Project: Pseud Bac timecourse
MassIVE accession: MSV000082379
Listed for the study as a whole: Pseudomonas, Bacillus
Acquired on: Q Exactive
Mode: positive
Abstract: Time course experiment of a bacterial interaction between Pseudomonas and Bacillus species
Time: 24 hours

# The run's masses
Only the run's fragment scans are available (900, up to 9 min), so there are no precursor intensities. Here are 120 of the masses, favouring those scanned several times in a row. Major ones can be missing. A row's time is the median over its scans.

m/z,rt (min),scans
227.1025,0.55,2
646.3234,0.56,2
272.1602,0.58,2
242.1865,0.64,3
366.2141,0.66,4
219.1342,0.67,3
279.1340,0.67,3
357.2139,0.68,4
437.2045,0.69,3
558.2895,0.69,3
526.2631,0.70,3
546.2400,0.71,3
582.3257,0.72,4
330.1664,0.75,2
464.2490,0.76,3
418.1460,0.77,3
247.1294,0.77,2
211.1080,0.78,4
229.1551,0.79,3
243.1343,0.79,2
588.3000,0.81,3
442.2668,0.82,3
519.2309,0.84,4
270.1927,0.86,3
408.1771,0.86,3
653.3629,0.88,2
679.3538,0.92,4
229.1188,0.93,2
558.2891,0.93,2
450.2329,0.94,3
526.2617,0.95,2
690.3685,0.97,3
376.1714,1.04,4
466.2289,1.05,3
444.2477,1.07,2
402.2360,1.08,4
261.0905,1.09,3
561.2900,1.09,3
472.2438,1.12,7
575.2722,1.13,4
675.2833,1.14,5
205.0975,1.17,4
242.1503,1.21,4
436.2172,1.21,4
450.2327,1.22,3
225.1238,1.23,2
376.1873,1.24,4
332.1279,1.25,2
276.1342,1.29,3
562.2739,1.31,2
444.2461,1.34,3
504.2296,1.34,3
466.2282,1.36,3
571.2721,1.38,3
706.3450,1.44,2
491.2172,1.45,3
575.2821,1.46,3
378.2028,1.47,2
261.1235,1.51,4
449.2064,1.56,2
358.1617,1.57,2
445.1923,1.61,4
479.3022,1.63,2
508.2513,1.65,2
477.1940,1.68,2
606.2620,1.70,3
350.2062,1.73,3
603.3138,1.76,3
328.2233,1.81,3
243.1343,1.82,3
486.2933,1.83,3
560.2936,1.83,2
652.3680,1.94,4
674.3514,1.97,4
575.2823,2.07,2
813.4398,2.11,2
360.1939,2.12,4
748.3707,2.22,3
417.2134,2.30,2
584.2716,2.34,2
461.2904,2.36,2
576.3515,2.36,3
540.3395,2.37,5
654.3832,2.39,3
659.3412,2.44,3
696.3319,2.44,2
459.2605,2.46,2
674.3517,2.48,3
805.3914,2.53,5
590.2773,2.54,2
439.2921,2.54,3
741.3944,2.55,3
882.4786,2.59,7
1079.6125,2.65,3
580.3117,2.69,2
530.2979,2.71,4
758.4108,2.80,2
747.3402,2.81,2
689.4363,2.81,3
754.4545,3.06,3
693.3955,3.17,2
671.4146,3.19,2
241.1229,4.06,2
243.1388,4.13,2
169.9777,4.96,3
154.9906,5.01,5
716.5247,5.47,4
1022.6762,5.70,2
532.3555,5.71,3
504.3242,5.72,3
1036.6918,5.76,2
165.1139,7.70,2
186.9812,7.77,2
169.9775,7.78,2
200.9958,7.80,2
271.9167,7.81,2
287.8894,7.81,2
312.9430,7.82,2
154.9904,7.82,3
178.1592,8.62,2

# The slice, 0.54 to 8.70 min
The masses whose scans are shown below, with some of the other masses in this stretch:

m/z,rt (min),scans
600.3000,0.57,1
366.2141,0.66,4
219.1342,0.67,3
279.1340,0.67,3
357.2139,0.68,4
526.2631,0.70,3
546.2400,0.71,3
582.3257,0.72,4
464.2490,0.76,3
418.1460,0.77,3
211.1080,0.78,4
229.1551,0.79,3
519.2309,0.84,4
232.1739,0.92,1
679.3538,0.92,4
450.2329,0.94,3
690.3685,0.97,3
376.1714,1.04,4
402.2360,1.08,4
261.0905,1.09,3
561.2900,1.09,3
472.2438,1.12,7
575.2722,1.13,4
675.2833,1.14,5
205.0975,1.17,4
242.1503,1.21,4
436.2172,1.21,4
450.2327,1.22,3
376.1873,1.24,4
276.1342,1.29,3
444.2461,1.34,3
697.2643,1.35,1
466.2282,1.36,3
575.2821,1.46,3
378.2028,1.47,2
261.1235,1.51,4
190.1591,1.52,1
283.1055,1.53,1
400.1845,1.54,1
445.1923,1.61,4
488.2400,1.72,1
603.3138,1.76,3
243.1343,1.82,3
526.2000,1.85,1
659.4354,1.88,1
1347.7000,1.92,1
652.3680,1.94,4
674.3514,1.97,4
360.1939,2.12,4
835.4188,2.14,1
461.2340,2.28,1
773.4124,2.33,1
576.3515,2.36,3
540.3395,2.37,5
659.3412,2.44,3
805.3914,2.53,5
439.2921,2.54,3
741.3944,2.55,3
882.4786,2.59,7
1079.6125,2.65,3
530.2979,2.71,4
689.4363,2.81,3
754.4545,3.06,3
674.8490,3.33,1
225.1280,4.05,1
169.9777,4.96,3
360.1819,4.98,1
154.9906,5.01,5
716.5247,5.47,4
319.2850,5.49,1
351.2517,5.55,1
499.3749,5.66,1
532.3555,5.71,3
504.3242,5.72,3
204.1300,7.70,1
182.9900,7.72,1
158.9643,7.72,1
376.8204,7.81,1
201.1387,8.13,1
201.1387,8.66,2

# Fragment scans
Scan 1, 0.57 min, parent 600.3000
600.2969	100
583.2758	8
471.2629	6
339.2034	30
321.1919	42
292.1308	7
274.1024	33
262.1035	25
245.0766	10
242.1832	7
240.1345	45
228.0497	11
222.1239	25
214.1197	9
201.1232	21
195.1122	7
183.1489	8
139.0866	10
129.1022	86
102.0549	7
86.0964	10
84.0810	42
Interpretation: Ion C25H42N7O10+, likely [M+H]+ of C25H41N7O10; structure open. A better scan would help confirm this.
Assigned peaks:
- 84.0810 = C5H10N+
- 86.0964 = C5H12N+
- 102.0549 = C4H8NO2+
- 129.1022 = C6H13N2O+
- 139.0866 = C7H11N2O+
- 183.1489 = C10H19N2O+
- 195.1122 = C10H15N2O2+
- 201.1232 = C9H17N2O3+
- 214.1197 = C9H16N3O3+
- 222.1239 = C11H16N3O2+
- 228.0497 = C9H10NO6+
- 240.1345 = C11H18N3O3+
- 245.0766 = C9H13N2O6+
- 583.2758 = C25H39N6O10+ (loss of NH3)
- 600.2969 = C25H42N7O10+ (precursor)
Candidates for C25H41N7O10 [M+H]+, with the chance of each:
- CC(C)C(NC(=O)C(CCCCN)NC(=O)C1CCC(=O)N1)C(=O)NC(CC(N)=O)C(=O)NC(CCC(=O)O)C(=O)O (in silico), p=12%
- not listed, p=88%

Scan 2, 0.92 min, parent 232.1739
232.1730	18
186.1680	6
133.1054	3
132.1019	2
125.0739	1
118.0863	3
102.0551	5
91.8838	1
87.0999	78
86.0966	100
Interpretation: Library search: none. No formula scored well. Low-mass fragments fit 86.0966 C5H12N+.

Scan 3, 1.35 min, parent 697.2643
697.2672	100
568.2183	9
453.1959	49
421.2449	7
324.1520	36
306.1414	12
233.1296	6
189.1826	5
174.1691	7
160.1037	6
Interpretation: Ion C27H42N6NaO14+, likely [M+Na]+ of C27H42N6O14; structure open. A better scan would help confirm this.
Assigned peaks:
- 189.1826 = C7H21N6+
- 697.2672 = C27H42N6NaO14+ (precursor)

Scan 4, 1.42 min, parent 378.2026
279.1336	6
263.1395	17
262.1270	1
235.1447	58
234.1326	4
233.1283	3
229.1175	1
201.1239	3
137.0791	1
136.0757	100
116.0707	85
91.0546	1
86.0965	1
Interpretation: Ion C19H28N3O5+, likely [M+H]+ of C19H27N3O5; structure open. Likely class: Carboxylic acids and derivatives.
Assigned peaks:
- 116.0707 = C5H10NO2+
- 136.0757 = C8H10NO+
- 235.1447 = C13H19N2O2+
- 263.1395 = C14H19N2O3+
- 279.1336 = C14H19N2O4+ (loss of C5H9NO)
Candidates for C19H27N3O5 [M+H]+, with the chance of each:
- Val-Tyr-Pro, CC(C)C(N)C(=O)NC(Cc1ccc(O)cc1)C(=O)N1CCCC1C(=O)O, p=27%
- Tyr-Val-Pro, CC(C)C(NC(=O)C(N)Cc1ccc(O)cc1)C(=O)N1CCCC1C(=O)O, p=20%
- not listed, p=53%

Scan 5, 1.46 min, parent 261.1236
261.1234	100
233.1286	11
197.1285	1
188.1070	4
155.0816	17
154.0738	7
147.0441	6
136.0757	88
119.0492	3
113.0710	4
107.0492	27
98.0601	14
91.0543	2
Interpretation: C14H16N2O3, seen as [M+H]+. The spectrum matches cyclo(tyrosyl-prolyl), O=C1C(Cc2ccc(O)cc2)N=C(O)C2CCCN12 (MSI level 2). Regioisomers cannot be ruled out by MS2.
Assigned peaks:
- 98.0601 = C5H8NO+
- 107.0492 = C7H7O+ hydroxybenzyl
- 113.0710 = C5H9N2O+
- 119.0492 = C8H7O+
- 136.0757 = C8H10NO+ tyrosine immonium
- 147.0441 = C9H7O2+
- 155.0816 = C7H11N2O2+
- 188.1070 = C12H14NO+ (loss of C2H3NO2)
- 233.1286 = C13H17N2O2+ (loss of CO)
- 261.1234 = C14H17N2O3+ (precursor)

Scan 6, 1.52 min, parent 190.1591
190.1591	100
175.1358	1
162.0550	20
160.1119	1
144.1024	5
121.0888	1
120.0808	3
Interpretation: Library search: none. No formula scored well. Low-mass fragments fit 120.0808 C8H10N+.

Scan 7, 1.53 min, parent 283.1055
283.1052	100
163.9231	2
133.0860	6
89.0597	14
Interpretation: Appears at about the same time as scan 5, and together they fit one molecule, C14H16N2O3, as [M+H]+ there and [M+Na]+ here. [M+Na]+ of C14H16N2O3; a weak lead is cyclo(tyrosyl-prolyl), O=C1NC(Cc2ccc(O)cc2)C(=O)N2CCCC12 or something close to it.

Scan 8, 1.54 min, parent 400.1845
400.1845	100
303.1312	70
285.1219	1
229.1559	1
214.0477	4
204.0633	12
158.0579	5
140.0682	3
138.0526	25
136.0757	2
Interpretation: Appears at about the same time as scan 4, and the two masses fit one molecule, C19H27N3O5, as [M+H]+ there and [M+Na]+ here. [M+Na]+ of C19H27N3O5; a weak lead is Tyr-Val-Pro, CC(C)C(NC(=O)C(N)Cc1ccc(O)cc1)C(=O)N1CCCC1C(=O)O or something close to it.
Assigned peaks:
- 138.0526 = C5H9NNaO2+
- 158.0579 = C8H9NNaO+
- 204.0633 = C9H11NNaO3+
- 214.0477 = C10H9NNaO3+
- 303.1312 = C14H20N2NaO4+ (loss of C5H7NO)
- 400.1845 = C19H27N3NaO5+ (precursor)
Candidates for C19H27N3O5 [M+Na]+, with the chance of each:
- Tyr-Val-Pro, CC(C)C(NC(=O)C(N)Cc1ccc(O)cc1)C(=O)N1CCCC1C(=O)O, p=19%
- Val-Tyr-Pro, CC(C)C(N)C(=O)NC(Cc1ccc(O)cc1)C(=O)N1CCCC1C(=O)O, p=12%
- not listed, p=69%

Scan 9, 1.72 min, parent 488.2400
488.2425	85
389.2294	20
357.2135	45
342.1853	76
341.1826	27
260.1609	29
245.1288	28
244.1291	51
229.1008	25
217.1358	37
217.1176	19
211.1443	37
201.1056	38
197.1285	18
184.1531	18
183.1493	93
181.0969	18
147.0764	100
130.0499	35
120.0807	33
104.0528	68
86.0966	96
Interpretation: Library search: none. No formula scored well. Low-mass fragments fit 147.0764 C5H11N2O3+, 130.0499 C5H8NO3+, 120.0807 C8H10N+, 86.0966 C5H12N+.

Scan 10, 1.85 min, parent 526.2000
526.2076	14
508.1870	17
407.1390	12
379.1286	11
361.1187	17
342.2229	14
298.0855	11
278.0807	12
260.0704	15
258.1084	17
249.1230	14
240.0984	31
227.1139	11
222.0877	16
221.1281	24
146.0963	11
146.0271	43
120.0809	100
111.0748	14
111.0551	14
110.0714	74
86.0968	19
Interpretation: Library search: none. No formula scored well. Mass differences fit H2O to 508.1870. Low-mass fragments fit 146.0963 C10H12N+, 120.0809 C8H10N+, 111.0551 C5H7N2O+, 86.0968 C5H12N+.

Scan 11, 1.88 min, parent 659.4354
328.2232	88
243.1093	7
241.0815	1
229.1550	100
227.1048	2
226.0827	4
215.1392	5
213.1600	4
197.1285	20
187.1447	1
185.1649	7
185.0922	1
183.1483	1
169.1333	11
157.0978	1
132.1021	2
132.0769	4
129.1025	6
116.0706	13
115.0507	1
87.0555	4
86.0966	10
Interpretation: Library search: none. Formula candidates: C31H59N6O9+ 0.15. Low-mass fragments fit 129.1025 C6H13N2O+, 116.0706 C5H10NO2+, 86.0966 C5H12N+.

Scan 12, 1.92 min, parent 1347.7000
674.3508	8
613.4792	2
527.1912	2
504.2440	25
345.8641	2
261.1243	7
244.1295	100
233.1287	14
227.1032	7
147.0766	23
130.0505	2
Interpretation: Ion formula probably C64H95N14O18+.
Assigned peaks:
- 147.0766 = C5H11N2O3+
- 233.1287 = C13H17N2O2+
- 261.1243 = C14H17N2O3+

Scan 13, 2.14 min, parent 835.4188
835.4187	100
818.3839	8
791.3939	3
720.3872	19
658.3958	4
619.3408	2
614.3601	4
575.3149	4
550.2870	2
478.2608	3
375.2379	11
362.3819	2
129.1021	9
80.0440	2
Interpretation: Composition C36H60N8NaO13+; not identified further. Another ion of the same compound would help confirm this.

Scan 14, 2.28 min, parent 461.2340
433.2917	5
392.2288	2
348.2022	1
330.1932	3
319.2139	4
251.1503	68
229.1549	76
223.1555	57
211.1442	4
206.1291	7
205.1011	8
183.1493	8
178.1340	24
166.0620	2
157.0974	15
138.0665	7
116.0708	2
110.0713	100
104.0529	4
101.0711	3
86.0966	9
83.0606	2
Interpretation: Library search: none. Formula candidates: C22H33N6O3S+ 0.09. Low-mass fragments fit 157.0974 C7H13N2O2+, 86.0966 C5H12N+.

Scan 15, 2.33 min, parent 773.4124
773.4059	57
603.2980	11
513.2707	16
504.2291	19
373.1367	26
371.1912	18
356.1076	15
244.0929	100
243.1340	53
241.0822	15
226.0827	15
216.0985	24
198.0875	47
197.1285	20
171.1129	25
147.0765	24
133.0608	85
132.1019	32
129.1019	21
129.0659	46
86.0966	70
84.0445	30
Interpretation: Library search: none. No formula scored well. Low-mass fragments fit 147.0765 C5H11N2O3+, 129.0659 C5H9N2O2+, 86.0966 C5H12N+, 84.0445 C4H6NO+.

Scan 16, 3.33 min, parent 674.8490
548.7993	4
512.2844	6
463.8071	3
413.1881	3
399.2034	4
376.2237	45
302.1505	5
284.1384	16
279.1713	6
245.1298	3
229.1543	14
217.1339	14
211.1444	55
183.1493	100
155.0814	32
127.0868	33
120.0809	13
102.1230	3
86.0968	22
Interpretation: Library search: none. No formula scored well. Low-mass fragments fit 127.0868 C6H11N2O+, 120.0809 C8H10N+, 86.0968 C5H12N+.

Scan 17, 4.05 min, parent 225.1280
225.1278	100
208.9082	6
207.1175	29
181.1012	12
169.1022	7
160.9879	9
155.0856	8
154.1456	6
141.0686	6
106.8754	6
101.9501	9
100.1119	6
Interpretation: Ion formula probably C16H17O+.
Assigned peaks:
- 155.0856 = C12H11+ (loss of C4H6O)
- 169.1022 = C13H13+ (loss of C3H4O)
- 181.1012 = C14H13+ (loss of C2H4O)
- 207.1175 = C16H15+ (loss of H2O)
- 225.1278 = C16H17O+ (precursor)
Candidates for C16H16O [M+H]+, with the chance of each:
- 1-[(1R,2S)-1,2-dimethyl-2H-acenaphthylen-1-yl]ethanone, CC(=O)C1(C)c2cccc3cccc(c23)C1C, p=27%
- CC12CCCC13C(=CC2=O)Cc1ccccc13, p=10%
- CC12C=CC(C)(O1)C1C2=CCc2ccccc21, p=10%
- not listed, p=53%

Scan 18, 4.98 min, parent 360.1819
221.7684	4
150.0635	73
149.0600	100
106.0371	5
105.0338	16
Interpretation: Ion formula probably C20H26NO5+.
Assigned peaks:
- 105.0338 = C7H5O+
- 149.0600 = C9H9O2+

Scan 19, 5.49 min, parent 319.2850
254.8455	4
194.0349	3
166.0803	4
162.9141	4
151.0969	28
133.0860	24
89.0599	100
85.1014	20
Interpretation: Likely Triethylene Glycol Monododecyl Ether, CCCCCCCCCCCCOCCOCCOCCO or a close isomer (C18H38O4, [M+H]+). Likely class: Organooxygen compounds.
Assigned peaks:
- 85.1014 = C6H13+
- 151.0969 = C6H15O4+

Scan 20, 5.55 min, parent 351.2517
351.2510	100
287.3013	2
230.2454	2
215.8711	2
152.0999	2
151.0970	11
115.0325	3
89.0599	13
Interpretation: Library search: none. Formula candidates: C21H35O4+ 0.14. Low-mass fragments fit 89.0599 C4H9O2+.

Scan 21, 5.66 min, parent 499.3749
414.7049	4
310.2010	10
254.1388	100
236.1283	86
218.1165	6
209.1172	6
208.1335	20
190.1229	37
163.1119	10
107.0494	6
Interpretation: Ion formula probably C27H51N2O6+.
Assigned peaks:
- 107.0494 = C7H7O+
- 163.1119 = C11H15O+
- 190.1229 = C12H16NO+
- 208.1335 = C12H18NO2+
- 209.1172 = C12H17O3+
- 236.1283 = C13H18NO3+
- 254.1388 = C13H20NO4+
- 310.2010 = C17H28NO4+

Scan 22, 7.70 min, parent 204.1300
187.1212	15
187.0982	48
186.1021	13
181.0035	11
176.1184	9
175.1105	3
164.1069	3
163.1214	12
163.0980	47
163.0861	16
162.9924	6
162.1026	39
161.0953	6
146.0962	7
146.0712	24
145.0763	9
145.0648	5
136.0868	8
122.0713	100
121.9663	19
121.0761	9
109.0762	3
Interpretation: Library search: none. No formula scored well.

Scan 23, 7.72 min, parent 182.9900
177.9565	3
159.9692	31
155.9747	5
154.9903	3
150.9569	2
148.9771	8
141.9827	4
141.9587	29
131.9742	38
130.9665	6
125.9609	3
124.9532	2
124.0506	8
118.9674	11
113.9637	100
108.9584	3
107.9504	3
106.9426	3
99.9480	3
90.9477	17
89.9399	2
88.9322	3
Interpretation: Likely inorganic or metal-containing ion.

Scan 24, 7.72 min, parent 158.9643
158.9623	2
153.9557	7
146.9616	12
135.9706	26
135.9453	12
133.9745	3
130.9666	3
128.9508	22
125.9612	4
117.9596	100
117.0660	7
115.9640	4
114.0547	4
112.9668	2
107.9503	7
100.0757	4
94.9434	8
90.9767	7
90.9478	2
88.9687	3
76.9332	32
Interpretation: Likely salt cluster ion.

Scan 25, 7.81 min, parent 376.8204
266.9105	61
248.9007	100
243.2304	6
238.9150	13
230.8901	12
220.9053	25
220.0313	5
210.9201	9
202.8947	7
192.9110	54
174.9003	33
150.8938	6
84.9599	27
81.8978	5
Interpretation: Likely inorganic or metal-containing ion.

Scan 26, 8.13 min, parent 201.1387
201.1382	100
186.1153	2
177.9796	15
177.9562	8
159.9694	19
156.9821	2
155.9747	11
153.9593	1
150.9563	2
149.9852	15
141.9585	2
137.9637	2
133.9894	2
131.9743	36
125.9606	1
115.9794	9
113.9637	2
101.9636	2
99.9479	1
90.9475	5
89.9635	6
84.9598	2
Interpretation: Likely inorganic or metal-containing ion.

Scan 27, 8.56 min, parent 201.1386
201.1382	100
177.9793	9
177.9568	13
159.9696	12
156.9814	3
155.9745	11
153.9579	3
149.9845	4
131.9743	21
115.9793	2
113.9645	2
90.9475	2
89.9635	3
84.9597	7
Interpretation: Likely inorganic or metal-containing ion.

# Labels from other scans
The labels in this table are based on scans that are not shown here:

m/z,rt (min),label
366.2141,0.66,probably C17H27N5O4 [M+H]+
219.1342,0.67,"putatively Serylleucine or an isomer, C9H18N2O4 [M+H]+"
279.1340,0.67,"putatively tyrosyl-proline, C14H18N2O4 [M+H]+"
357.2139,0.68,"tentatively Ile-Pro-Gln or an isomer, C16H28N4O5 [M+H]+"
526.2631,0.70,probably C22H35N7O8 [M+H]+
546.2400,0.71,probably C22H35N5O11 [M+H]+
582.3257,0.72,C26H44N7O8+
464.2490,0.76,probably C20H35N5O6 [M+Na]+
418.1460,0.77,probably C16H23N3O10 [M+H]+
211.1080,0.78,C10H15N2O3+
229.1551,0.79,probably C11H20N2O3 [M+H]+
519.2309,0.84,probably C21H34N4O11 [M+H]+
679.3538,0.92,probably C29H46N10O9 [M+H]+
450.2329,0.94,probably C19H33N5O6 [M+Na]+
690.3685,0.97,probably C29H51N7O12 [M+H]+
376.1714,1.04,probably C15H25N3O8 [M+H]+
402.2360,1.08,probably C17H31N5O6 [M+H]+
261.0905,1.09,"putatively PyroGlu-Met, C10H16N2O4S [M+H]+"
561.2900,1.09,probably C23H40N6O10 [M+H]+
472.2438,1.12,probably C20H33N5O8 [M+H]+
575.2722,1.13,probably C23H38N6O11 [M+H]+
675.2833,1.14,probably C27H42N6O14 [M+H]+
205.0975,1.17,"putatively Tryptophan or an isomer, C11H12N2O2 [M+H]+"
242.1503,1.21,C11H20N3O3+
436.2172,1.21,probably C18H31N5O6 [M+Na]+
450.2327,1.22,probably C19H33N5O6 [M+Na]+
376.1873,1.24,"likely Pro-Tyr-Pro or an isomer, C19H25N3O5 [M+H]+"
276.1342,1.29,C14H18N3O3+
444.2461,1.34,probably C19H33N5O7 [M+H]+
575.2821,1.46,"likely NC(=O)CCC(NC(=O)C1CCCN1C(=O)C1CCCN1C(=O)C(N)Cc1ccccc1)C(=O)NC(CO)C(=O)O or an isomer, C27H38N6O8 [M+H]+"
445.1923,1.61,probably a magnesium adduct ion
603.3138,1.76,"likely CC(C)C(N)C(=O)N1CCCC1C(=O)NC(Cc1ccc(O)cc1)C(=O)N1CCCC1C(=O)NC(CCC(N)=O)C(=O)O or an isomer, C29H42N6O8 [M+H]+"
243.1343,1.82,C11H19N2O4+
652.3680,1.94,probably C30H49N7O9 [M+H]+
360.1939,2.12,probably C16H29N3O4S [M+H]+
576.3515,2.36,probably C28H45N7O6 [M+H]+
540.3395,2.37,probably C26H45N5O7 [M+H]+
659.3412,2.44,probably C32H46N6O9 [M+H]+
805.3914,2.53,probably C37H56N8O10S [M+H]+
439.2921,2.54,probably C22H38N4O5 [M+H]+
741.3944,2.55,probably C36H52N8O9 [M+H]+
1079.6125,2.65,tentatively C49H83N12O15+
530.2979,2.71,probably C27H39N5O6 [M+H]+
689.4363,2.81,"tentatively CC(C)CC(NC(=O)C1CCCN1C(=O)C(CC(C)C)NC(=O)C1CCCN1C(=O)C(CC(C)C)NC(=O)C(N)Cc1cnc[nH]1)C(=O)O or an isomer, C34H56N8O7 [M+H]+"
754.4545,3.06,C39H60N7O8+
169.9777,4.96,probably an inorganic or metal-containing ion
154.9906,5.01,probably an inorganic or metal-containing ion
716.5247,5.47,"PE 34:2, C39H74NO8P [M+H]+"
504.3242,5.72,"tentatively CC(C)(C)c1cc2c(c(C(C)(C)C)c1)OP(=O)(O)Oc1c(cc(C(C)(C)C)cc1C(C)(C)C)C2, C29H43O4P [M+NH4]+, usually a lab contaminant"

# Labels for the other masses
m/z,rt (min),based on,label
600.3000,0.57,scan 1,probably C25H41N7O10 [M+H]+
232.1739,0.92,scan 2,unknown
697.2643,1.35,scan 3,probably C27H42N6O14 [M+Na]+
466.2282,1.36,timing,probably [M+Na]+ of the molecule that gives 444.2461 (C19H33N5O7)
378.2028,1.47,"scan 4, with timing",probably [M+H]+ of the molecule that gives 400.1845 (tentatively Tyr-Val-Pro or an isomer)
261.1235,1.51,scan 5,"putatively cyclo(tyrosyl-prolyl), C14H16N2O3 [M+H]+"
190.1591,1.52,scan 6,unknown
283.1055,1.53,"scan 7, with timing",probably [M+Na]+ of the molecule that gives 261.1235 (putatively cyclo(tyrosyl-prolyl))
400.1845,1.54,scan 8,"tentatively Tyr-Val-Pro or an isomer, C19H27N3O5 [M+Na]+"
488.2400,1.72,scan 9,unknown
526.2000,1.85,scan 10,unknown
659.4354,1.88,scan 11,unknown
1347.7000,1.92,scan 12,tentatively C64H95N14O18+
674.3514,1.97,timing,probably [M+Na]+ of the molecule that gives 652.3680 (C30H49N7O9)
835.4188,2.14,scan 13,probably C36H60N8NaO13+
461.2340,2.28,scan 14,unknown
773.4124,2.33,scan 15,unknown
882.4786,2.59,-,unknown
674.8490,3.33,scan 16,unknown
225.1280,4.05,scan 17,tentatively C16H17O+
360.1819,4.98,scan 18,tentatively C20H26NO5+
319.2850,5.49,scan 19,"likely Triethylene Glycol Monododecyl Ether or an isomer, C18H38O4 [M+H]+, usually a lab contaminant"
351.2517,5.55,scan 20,unknown
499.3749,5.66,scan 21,tentatively C27H51N2O6+
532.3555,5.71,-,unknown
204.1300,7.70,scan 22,unknown
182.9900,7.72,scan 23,probably an inorganic or metal-containing ion
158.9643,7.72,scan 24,probably a salt cluster ion
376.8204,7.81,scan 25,probably an inorganic or metal-containing ion
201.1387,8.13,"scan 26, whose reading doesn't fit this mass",unknown
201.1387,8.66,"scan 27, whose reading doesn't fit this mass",unknown

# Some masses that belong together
- At 1.34 min, 2 masses probably come from one molecule, C19H33N5O7: 444.2461 [M+H]+ and 466.2282 [M+Na]+.
- At 1.51 min, 2 masses probably come from one molecule, putatively cyclo(tyrosyl-prolyl) (C14H16N2O3): 261.1235 [M+H]+ and 283.1055 [M+Na]+.
- At 1.54 min, 2 masses probably come from one molecule, tentatively Tyr-Val-Pro or an isomer (C19H27N3O5): 400.1845 [M+Na]+ and 378.2028 [M+H]+.
- At 1.94 min, 2 masses probably come from one molecule, C30H49N7O9: 652.3680 [M+H]+ and 674.3514 [M+Na]+.